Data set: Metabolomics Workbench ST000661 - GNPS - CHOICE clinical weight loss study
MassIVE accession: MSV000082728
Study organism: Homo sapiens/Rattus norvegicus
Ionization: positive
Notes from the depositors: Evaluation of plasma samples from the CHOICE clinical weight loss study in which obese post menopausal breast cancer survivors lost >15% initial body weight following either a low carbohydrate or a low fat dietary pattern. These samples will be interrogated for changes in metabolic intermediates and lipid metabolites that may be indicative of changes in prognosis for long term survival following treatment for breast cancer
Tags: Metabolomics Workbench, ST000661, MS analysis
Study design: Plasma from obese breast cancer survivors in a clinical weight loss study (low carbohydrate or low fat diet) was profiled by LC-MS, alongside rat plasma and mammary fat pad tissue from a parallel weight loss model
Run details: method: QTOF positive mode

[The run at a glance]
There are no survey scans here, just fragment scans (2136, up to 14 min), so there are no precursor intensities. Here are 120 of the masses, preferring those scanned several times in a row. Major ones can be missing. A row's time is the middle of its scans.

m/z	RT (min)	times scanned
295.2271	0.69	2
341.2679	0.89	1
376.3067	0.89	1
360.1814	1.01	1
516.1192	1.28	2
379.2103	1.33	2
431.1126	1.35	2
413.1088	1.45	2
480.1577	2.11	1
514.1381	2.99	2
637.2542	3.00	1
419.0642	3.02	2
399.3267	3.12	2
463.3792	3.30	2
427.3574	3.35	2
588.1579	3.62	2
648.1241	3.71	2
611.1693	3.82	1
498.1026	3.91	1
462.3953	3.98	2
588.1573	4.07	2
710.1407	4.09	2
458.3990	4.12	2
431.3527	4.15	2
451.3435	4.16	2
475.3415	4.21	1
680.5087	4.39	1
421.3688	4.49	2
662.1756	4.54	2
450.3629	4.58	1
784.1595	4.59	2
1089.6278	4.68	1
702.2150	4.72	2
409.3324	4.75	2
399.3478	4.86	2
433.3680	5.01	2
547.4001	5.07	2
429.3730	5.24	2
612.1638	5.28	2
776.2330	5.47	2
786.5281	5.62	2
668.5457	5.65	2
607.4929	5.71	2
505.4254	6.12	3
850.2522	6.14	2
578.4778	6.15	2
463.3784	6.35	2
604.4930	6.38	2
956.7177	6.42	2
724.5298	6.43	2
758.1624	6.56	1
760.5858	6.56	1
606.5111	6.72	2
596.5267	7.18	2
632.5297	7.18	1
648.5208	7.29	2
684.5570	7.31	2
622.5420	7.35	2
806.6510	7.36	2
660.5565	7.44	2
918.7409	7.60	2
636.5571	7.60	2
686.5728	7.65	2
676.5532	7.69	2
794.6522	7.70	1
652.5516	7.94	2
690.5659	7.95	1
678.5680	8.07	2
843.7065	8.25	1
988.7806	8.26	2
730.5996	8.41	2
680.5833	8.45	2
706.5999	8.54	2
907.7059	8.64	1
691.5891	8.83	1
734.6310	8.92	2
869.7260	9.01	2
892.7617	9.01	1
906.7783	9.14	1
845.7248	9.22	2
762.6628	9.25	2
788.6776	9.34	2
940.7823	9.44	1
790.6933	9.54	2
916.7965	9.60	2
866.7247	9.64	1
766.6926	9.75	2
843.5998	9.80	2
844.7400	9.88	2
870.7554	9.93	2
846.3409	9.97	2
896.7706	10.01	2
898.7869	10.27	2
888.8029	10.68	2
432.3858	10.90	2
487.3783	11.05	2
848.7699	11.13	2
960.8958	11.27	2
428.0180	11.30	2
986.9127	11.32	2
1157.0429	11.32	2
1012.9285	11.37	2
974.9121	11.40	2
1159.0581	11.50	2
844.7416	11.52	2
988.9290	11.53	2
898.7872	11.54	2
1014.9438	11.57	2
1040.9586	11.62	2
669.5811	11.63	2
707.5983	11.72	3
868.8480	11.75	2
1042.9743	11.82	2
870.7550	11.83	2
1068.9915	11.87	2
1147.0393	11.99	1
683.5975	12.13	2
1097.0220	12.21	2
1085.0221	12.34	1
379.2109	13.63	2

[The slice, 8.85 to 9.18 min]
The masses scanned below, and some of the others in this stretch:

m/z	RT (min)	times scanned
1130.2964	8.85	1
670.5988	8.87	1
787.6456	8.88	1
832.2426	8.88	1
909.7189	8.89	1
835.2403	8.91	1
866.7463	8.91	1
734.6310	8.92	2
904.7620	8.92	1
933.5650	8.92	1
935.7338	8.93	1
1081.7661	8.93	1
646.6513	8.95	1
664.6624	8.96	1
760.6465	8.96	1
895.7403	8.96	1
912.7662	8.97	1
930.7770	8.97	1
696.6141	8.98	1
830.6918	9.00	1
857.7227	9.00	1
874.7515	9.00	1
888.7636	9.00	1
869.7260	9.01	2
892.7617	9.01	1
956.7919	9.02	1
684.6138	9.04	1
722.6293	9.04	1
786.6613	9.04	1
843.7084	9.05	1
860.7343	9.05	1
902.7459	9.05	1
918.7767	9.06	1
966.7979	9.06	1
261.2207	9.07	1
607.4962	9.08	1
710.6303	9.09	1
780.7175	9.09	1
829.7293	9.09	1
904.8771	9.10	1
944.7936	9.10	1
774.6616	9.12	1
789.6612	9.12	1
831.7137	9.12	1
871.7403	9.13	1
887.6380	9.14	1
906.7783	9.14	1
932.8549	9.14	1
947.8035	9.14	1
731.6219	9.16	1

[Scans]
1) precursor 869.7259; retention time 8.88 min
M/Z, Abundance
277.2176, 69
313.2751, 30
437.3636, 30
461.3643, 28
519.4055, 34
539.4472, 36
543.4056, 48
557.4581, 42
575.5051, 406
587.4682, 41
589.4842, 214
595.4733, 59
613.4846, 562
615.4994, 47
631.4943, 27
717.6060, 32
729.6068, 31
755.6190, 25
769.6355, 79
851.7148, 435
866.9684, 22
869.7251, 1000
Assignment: Tentative composition C55H97O7+.
Assigned peaks:
  869.7251 = C55H97O7+ precursor
  851.7148 = C55H95O6+ (loss of H2O)
  769.6355 = C49H85O6+ (loss of C6H12O)
  755.6190 = C48H83O6+ (loss of C7H14O)
  729.6068 = C46H81O6+ (loss of C9H16O)
  717.6060 = C45H81O6+ (loss of C10H16O)
  631.4943 = C39H67O6+
  615.4994 = C39H67O5+
  613.4846 = C39H65O5+
  595.4733 = C39H63O4+
  589.4842 = C37H65O5+
  587.4682 = C37H63O5+
  575.5051 = C37H67O4+
  557.4581 = C36H61O4+
  543.4056 = C34H55O5+
  539.4472 = C36H59O3+
  519.4055 = C32H55O5+
  461.3643 = C29H49O4+
  437.3636 = C27H49O4+
  313.2751 = C19H37O3+
  277.2176 = C18H29O2+

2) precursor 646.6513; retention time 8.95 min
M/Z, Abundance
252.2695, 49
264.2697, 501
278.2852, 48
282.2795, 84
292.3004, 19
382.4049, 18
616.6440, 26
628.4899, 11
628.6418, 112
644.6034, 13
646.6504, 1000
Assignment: Composition C43H84NO2+; not identified further. Estimated probability 1.00.
Assigned peaks:
  646.6504 = C43H84NO2+ precursor
  628.6418 = C43H82NO+ (loss of H2O)
  616.6440 = C42H82NO+ (loss of CH2O)
  282.2795 = C18H36NO+
  278.2852 = C19H36N+
  264.2697 = C18H34N+
  252.2695 = C17H34N+

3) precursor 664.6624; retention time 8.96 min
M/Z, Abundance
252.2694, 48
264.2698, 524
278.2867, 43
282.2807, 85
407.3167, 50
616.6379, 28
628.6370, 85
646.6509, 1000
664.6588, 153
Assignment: Fragments are those of a ceramide. Mass fits Cer 18:1;O2/25:0, C43H85NO3, as [M+H]+.
Assigned peaks:
  664.6588 = C43H86NO3+ precursor
  646.6509 = C43H84NO2+ (loss of H2O)
  628.6370 = C43H82NO+ (loss of 2 H2O)
  282.2807 = C18H36NO+
  264.2698 = C18H34N+
  252.2694 = C17H34N+

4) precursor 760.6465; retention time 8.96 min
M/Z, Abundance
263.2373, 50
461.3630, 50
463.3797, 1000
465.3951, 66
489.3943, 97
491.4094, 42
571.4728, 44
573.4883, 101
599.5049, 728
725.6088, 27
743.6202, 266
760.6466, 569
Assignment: [M+NH4]+ of TG 44:4, C47H82O6 (rule-based lipid annotation).
Assigned peaks:
  760.6466 = C47H86NO6+ precursor
  743.6202 = C47H83O6+ (loss of NH3)
  599.5049 = C39H67O4+ (loss of C8H19NO2)
  573.4883 = C37H65O4+ (loss of C10H21NO2)
  571.4728 = C37H63O4+ (loss of C10H23NO2)
  491.4094 = C31H55O4+
  489.3943 = C31H53O4+
  465.3951 = C29H53O4+
  463.3797 = C29H51O4+
  461.3630 = C29H49O4+
  263.2373 = C18H31O+

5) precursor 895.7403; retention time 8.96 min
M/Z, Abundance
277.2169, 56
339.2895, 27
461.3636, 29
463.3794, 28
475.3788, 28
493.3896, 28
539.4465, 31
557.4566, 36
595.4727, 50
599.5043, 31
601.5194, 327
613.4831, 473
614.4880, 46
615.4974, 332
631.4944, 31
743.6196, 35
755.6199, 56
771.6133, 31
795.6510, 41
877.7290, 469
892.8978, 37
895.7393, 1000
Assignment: Tentative composition C57H99O7+.
Assigned peaks:
  895.7393 = C57H99O7+ precursor
  877.7290 = C57H97O6+ (loss of H2O)
  795.6510 = C51H87O6+ (loss of C6H12O)
  771.6133 = C48H83O7+ (loss of C9H16)
  755.6199 = C48H83O6+ (loss of C9H16O)
  743.6196 = C47H83O6+ (loss of C10H16O)
  631.4944 = C39H67O6+
  615.4974 = C39H67O5+
  613.4831 = C39H65O5+
  601.5194 = C39H69O4+
  599.5043 = C39H67O4+
  595.4727 = C39H63O4+
  557.4566 = C36H61O4+
  539.4465 = C36H59O3+
  493.3896 = C30H53O5+
  475.3788 = C30H51O4+
  463.3794 = C29H51O4+
  461.3636 = C29H49O4+
  339.2895 = C21H39O3+
  277.2169 = C18H29O2+

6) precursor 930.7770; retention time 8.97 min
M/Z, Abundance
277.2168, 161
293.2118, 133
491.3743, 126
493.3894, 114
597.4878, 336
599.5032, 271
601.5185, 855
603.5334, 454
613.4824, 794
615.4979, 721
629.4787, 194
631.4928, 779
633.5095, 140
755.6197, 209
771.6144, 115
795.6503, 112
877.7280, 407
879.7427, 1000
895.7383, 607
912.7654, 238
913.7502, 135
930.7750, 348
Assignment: Composition C57H104NO8+; not identified further. Estimated probability 0.99.
Assigned peaks:
  930.7750 = C57H104NO8+ precursor
  913.7502 = C57H101O8+ (loss of NH3)
  912.7654 = C57H102NO7+ (loss of H2O)
  895.7383 = C57H99O7+ (loss of H2O + NH3)
  877.7280 = C57H97O6+ (loss of 2 H2O + NH3)
  771.6144 = C48H83O7+ (loss of C9H21NO)
  755.6197 = C48H83O6+ (loss of C9H21NO2)
  633.5095 = C39H69O6+
  631.4928 = C39H67O6+
  629.4787 = C39H65O6+
  615.4979 = C39H67O5+
  613.4824 = C39H65O5+
  603.5334 = C39H71O4+
  601.5185 = C39H69O4+
  599.5032 = C39H67O4+
  597.4878 = C39H65O4+
  493.3894 = C30H53O5+
  491.3743 = C30H51O5+
  293.2118 = C18H29O3+
  277.2168 = C18H29O2+

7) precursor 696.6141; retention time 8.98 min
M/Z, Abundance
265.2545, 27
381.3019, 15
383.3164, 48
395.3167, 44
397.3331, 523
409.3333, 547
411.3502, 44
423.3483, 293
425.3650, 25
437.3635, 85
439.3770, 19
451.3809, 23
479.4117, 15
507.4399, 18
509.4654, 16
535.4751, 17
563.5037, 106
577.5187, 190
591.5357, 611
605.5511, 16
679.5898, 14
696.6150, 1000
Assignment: Lipid: TG 39:1 (C42H78O6, [M+NH4]+).
Assigned peaks:
  696.6150 = C42H82NO6+ precursor
  591.5357 = C38H71O4+ (loss of C4H11NO2)
  577.5187 = C37H69O4+ (loss of C5H13NO2)
  563.5037 = C36H67O4+ (loss of C6H15NO2)
  437.3635 = C27H49O4+
  425.3650 = C26H49O4+
  423.3483 = C26H47O4+
  411.3502 = C25H47O4+
  409.3333 = C25H45O4+
  397.3331 = C24H45O4+
  395.3167 = C24H43O4+
  383.3164 = C23H43O4+
  265.2545 = C18H33O+

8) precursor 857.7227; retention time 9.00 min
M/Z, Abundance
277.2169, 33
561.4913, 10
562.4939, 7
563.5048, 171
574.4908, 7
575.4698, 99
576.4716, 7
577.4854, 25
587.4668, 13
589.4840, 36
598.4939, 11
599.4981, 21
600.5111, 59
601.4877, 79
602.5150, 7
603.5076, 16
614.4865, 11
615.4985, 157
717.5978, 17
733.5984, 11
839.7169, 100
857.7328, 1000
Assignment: Tentative composition C54H97O7+. Another ion of the same compound would help confirm this. Estimated probability 0.74.
Assigned peaks:
  857.7328 = C54H97O7+ precursor
  839.7169 = C54H95O6+ (loss of H2O)
  733.5984 = C45H81O7+ (loss of C9H16)
  615.4985 = C39H67O5+
  600.5111 = C39H68O4+•
  589.4840 = C37H65O5+
  587.4668 = C37H63O5+
  577.4854 = C36H65O5+
  575.4698 = C36H63O5+
  563.5048 = C36H67O4+
  561.4913 = C36H65O4+
  277.2169 = C18H29O2+

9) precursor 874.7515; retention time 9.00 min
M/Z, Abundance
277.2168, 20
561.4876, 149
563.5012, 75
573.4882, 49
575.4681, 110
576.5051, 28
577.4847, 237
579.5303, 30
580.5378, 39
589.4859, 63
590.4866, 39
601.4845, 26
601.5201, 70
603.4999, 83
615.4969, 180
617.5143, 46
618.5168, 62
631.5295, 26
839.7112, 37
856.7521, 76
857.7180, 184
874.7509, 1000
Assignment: Tentative composition C54H100NO7+. Estimated probability 0.76.
Assigned peaks:
  874.7509 = C54H100NO7+ precursor
  839.7112 = C54H95O6+ (loss of H2O + NH3)
  631.5295 = C40H71O5+
  617.5143 = C39H69O5+
  615.4969 = C39H67O5+
  603.4999 = C38H67O5+
  601.5201 = C39H69O4+
  601.4845 = C38H65O5+
  589.4859 = C37H65O5+
  577.4847 = C36H65O5+
  575.4681 = C36H63O5+
  573.4882 = C37H65O4+
  563.5012 = C36H67O4+
  561.4876 = C36H65O4+
  277.2168 = C18H29O2+

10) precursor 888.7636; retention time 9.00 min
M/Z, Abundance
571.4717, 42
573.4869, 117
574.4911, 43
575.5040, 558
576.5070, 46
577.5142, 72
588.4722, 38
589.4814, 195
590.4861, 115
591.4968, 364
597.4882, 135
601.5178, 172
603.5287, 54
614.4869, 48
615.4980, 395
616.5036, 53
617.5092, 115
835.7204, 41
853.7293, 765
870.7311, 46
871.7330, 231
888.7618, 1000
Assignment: Ion C55H102NO7+, likely [M+NH4]+ of C55H98O7; structure open. Estimated probability 0.94. Likely class: Glycerolipids.
Assigned peaks:
  888.7618 = C55H102NO7+ precursor
  853.7293 = C55H97O6+ (loss of H2O + NH3)
  835.7204 = C55H95O5+ (loss of 2 H2O + NH3)
  615.4980 = C39H67O5+
  601.5178 = C39H69O4+
  591.4968 = C37H67O5+
  589.4814 = C37H65O5+
  575.5040 = C37H67O4+
  573.4869 = C37H65O4+
  571.4717 = C37H63O4+

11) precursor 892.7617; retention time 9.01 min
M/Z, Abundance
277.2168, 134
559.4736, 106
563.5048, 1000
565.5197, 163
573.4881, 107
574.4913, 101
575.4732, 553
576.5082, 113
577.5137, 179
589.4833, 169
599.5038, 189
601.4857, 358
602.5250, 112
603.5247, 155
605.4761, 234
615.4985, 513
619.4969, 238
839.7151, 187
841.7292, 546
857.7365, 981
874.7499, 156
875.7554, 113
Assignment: Tentative composition C54H102NO8+. Another ion of the same compound would help confirm this. Estimated probability 0.68.
Assigned peaks:
  875.7554 = C54H101NO7+•
  874.7499 = C54H100NO7+ (loss of H2O)
  839.7151 = C54H95O6+ (loss of 2 H2O + NH3)
  619.4969 = C38H67O6+
  605.4761 = C37H65O6+
  603.5247 = C38H69NO4+•
  602.5250 = C39H70O4+•
  589.4833 = C37H65O5+
  573.4881 = C37H65O4+
  565.5197 = C36H69O4+
  563.5048 = C36H67O4+
  559.4736 = C36H63O4+
  277.2168 = C18H29O2+

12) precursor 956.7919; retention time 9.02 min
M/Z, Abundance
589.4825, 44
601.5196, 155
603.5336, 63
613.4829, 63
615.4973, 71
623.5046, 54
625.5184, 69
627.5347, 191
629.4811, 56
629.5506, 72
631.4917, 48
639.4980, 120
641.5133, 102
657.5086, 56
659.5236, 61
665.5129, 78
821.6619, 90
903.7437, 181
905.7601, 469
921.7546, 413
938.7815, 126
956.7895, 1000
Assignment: Tentative composition C59H106NO8+. Estimated probability 0.45.
Assigned peaks:
  956.7895 = C59H106NO8+ precursor
  938.7815 = C59H104NO7+ (loss of H2O)
  921.7546 = C59H101O7+ (loss of H2O + NH3)
  903.7437 = C59H99O6+ (loss of 2 H2O + NH3)
  659.5236 = C41H71O6+
  657.5086 = C41H69O6+
  641.5133 = C41H69O5+
  639.4980 = C41H67O5+
  631.4917 = C39H67O6+
  629.5506 = C41H73O4+
  629.4811 = C39H65O6+
  627.5347 = C41H71O4+
  625.5184 = C41H69O4+
  623.5046 = C41H67O4+
  615.4973 = C39H67O5+
  613.4829 = C39H65O5+
  603.5336 = C39H71O4+
  601.5196 = C39H69O4+
  589.4825 = C37H65O5+

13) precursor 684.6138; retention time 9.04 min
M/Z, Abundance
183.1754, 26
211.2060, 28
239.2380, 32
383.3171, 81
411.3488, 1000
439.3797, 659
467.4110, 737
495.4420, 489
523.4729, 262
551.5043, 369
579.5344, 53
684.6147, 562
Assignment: [M+NH4]+ of TG 38:0, C41H78O6 (rule-based lipid annotation).
Assigned peaks:
  684.6147 = C41H82NO6+ precursor
  579.5344 = C37H71O4+ (loss of C4H11NO2)
  551.5043 = C35H67O4+ (loss of C6H15NO2)
  523.4729 = C33H63O4+ (loss of C8H19NO2)
  495.4420 = C31H59O4+ (loss of C10H23NO2)
  467.4110 = C29H55O4+
  439.3797 = C27H51O4+
  411.3488 = C25H47O4+
  383.3171 = C23H43O4+

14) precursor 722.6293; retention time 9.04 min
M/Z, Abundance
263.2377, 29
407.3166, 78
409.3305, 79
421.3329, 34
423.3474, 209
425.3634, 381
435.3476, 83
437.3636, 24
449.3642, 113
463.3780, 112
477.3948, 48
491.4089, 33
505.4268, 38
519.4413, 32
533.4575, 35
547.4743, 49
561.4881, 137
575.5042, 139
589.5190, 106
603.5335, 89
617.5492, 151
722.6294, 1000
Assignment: [M+NH4]+ of TG 41:2, C44H80O6 (rule-based lipid annotation).
Assigned peaks:
  722.6294 = C44H84NO6+ precursor
  617.5492 = C40H73O4+ (loss of C4H11NO2)
  603.5335 = C39H71O4+ (loss of C5H13NO2)
  589.5190 = C38H69O4+ (loss of C6H15NO2)
  575.5042 = C37H67O4+ (loss of C7H17NO2)
  561.4881 = C36H65O4+ (loss of C8H19NO2)
  547.4743 = C35H63O4+ (loss of C9H21NO2)
  533.4575 = C34H61O4+ (loss of C10H23NO2)
  519.4413 = C33H59O4+
  505.4268 = C32H57O4+
  491.4089 = C31H55O4+
  477.3948 = C30H53O4+
  463.3780 = C29H51O4+
  449.3642 = C28H49O4+
  437.3636 = C27H49O4+
  435.3476 = C27H47O4+
  425.3634 = C26H49O4+
  423.3474 = C26H47O4+
  421.3329 = C26H45O4+
  409.3305 = C25H45O4+
  407.3166 = C25H43O4+
  263.2377 = C18H31O+

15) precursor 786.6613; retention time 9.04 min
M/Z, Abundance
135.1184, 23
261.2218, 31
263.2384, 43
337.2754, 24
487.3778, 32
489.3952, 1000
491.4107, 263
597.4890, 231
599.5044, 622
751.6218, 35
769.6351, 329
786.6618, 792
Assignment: Lipid: TG 46:5 (C49H84O6, [M+NH4]+).
Assigned peaks:
  786.6618 = C49H88NO6+ precursor
  769.6351 = C49H85O6+ (loss of NH3)
  599.5044 = C39H67O4+ (loss of C10H21NO2)
  597.4890 = C39H65O4+ (loss of C10H23NO2)
  491.4107 = C31H55O4+
  489.3952 = C31H53O4+
  263.2384 = C18H31O+

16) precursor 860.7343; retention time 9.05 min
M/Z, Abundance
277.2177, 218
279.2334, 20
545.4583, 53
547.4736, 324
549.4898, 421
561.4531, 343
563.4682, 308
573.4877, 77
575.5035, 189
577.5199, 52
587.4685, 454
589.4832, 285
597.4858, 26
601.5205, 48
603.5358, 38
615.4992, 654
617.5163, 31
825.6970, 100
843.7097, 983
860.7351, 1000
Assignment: Tentative composition C53H98NO7+.
Assigned peaks:
  860.7351 = C53H98NO7+ precursor
  843.7097 = C53H95O7+ (loss of NH3)
  825.6970 = C53H93O6+ (loss of H2O + NH3)
  615.4992 = C39H67O5+
  601.5205 = C39H69O4+
  589.4832 = C37H65O5+
  587.4685 = C37H63O5+
  577.5199 = C37H69O4+
  575.5035 = C37H67O4+
  573.4877 = C37H65O4+
  563.4682 = C35H63O5+
  561.4531 = C35H61O5+
  549.4898 = C35H65O4+
  547.4736 = C35H63O4+
  545.4583 = C35H61O4+
  277.2177 = C18H29O2+

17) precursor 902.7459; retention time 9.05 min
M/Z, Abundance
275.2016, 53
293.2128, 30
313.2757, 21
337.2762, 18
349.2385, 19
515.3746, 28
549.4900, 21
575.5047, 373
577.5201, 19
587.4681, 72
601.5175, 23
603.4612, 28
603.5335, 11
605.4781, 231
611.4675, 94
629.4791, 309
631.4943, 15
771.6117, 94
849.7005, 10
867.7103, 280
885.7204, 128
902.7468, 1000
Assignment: Tentative composition C55H100NO8+.
Assigned peaks:
  902.7468 = C55H100NO8+ precursor
  885.7204 = C55H97O8+ (loss of NH3)
  867.7103 = C55H95O7+ (loss of H2O + NH3)
  771.6117 = C48H83O7+ (loss of C7H17NO)
  631.4943 = C39H67O6+
  629.4791 = C39H65O6+
  605.4781 = C37H65O6+
  603.4612 = C37H63O6+
  601.5175 = C39H69O4+
  587.4681 = C37H63O5+
  577.5201 = C37H69O4+
  575.5047 = C37H67O4+
  549.4900 = C35H65O4+
  515.3746 = C32H51O5+
  349.2385 = C21H33O4+
  337.2762 = C21H37O3+
  313.2757 = C19H37O3+
  293.2128 = C18H29O3+
  275.2016 = C18H27O2+

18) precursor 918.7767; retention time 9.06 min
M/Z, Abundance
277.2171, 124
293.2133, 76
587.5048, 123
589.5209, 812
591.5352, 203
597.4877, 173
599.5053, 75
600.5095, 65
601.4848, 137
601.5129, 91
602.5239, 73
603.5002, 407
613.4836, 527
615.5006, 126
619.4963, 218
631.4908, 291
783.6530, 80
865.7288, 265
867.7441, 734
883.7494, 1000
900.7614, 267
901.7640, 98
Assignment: Tentative composition C56H104NO8+. Estimated probability 0.90.
Assigned peaks:
  900.7614 = C56H102NO7+ (loss of H2O)
  865.7288 = C56H97O6+ (loss of 2 H2O + NH3)
  631.4908 = C39H67O6+
  619.4963 = C38H67O6+
  615.5006 = C39H67O5+
  603.5002 = C38H67O5+
  601.4848 = C38H65O5+
  599.5053 = C39H67O4+
  591.5352 = C38H71O4+
  589.5209 = C38H69O4+
  587.5048 = C38H67O4+
  293.2133 = C18H29O3+
  277.2171 = C18H29O2+

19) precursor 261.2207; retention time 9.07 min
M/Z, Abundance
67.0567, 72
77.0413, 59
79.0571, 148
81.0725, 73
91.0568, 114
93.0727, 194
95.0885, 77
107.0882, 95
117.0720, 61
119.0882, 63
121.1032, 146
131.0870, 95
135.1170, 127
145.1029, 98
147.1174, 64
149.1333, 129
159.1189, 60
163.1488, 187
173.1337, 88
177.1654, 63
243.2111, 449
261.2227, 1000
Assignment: Tentative composition C18H29O+. May be an in-source fragment.

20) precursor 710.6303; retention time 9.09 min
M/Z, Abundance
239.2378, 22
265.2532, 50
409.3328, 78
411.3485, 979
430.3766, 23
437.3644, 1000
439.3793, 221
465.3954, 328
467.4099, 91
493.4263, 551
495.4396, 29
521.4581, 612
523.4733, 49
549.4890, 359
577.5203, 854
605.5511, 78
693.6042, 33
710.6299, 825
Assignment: [M+NH4]+ of TG 40:1, C43H80O6 (rule-based lipid annotation).
Assigned peaks:
  710.6299 = C43H84NO6+ precursor
  605.5511 = C39H73O4+ (loss of C4H11NO2)
  577.5203 = C37H69O4+ (loss of C6H15NO2)
  549.4890 = C35H65O4+ (loss of C8H19NO2)
  523.4733 = C33H63O4+ (loss of C10H21NO2)
  521.4581 = C33H61O4+ (loss of C10H23NO2)
  493.4263 = C31H57O4+
  467.4099 = C29H55O4+
  465.3954 = C29H53O4+
  439.3793 = C27H51O4+
  437.3644 = C27H49O4+
  411.3485 = C25H47O4+
  409.3328 = C25H45O4+
  265.2532 = C18H33O+

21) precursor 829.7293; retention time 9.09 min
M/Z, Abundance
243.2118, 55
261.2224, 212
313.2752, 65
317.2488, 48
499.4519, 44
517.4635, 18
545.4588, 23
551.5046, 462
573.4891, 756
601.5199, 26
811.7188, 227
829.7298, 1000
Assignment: Ion C53H97O6+, likely [M+H]+ of C53H96O6; structure open. Estimated probability 0.99. Likely class: Glycerolipids.
Assigned peaks:
  829.7298 = C53H97O6+ precursor
  811.7188 = C53H95O5+ (loss of H2O)
  573.4891 = C37H65O4+
  551.5046 = C35H67O4+
  499.4519 = C34H59O2+
  317.2488 = C21H33O2+
  313.2752 = C19H37O3+
  261.2224 = C18H29O+
  243.2118 = C18H27+

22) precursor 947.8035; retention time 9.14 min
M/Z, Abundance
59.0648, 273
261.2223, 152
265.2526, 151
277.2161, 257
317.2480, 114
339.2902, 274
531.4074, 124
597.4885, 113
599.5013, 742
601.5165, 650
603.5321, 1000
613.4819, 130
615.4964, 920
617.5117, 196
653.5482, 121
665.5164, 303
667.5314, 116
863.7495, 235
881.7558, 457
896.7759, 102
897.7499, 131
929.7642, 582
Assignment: Tentative composition C60H108NaO6+.
Assigned peaks:
  665.5164 = C41H70NaO5+
  531.4074 = C33H55O5+
  339.2902 = C21H39O3+
  317.2480 = C21H33O2+
  265.2526 = C18H33O+
  261.2223 = C18H29O+

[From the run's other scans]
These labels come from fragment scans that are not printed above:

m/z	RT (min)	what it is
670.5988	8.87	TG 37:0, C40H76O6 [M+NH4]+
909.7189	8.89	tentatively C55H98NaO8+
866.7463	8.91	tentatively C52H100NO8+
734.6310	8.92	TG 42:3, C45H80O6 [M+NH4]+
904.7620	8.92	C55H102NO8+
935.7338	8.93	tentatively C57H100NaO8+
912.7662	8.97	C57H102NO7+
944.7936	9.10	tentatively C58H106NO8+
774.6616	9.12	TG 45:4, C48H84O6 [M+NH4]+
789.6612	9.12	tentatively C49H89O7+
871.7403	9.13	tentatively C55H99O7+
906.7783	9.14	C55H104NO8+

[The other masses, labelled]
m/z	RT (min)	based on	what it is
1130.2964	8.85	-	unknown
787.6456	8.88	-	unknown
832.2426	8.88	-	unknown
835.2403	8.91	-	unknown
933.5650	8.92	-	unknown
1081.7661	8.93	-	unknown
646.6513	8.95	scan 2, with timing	probably [M+H-H2O]+ of the molecule that gives 664.6624 (Cer 18:1;O2/25:0)
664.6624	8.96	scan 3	Cer 18:1;O2/25:0, C43H85NO3 [M+H]+
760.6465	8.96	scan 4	TG 44:4, C47H82O6 [M+NH4]+
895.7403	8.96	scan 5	tentatively C57H99O7+
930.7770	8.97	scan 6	C57H104NO8+
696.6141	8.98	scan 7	TG 39:1, C42H78O6 [M+NH4]+
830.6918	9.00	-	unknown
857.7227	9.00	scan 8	tentatively C54H97O7+
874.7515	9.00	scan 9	tentatively C54H100NO7+
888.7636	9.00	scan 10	probably C55H98O7 [M+NH4]+
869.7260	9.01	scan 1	tentatively C55H97O7+
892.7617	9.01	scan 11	tentatively C54H102NO8+
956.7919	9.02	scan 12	tentatively C59H106NO8+
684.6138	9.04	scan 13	TG 38:0, C41H78O6 [M+NH4]+
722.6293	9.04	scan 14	TG 41:2, C44H80O6 [M+NH4]+
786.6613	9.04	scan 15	TG 46:5, C49H84O6 [M+NH4]+
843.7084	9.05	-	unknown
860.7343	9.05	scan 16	tentatively C53H98NO7+
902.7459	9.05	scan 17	tentatively C55H100NO8+
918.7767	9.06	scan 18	tentatively C56H104NO8+
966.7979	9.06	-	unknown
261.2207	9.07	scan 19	tentatively C18H29O+
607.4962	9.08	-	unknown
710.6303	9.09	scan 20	TG 40:1, C43H80O6 [M+NH4]+
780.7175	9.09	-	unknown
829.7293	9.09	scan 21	probably C53H96O6 [M+H]+
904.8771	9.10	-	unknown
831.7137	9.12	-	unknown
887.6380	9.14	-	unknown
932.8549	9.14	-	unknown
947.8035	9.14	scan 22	tentatively C60H108NaO6+
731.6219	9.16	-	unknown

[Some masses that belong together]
- At 8.96 min, 2 masses probably come from one molecule, Cer 18:1;O2/25:0 (C43H85NO3): 664.6624 [M+H]+ and 646.6513 [M+H-H2O]+.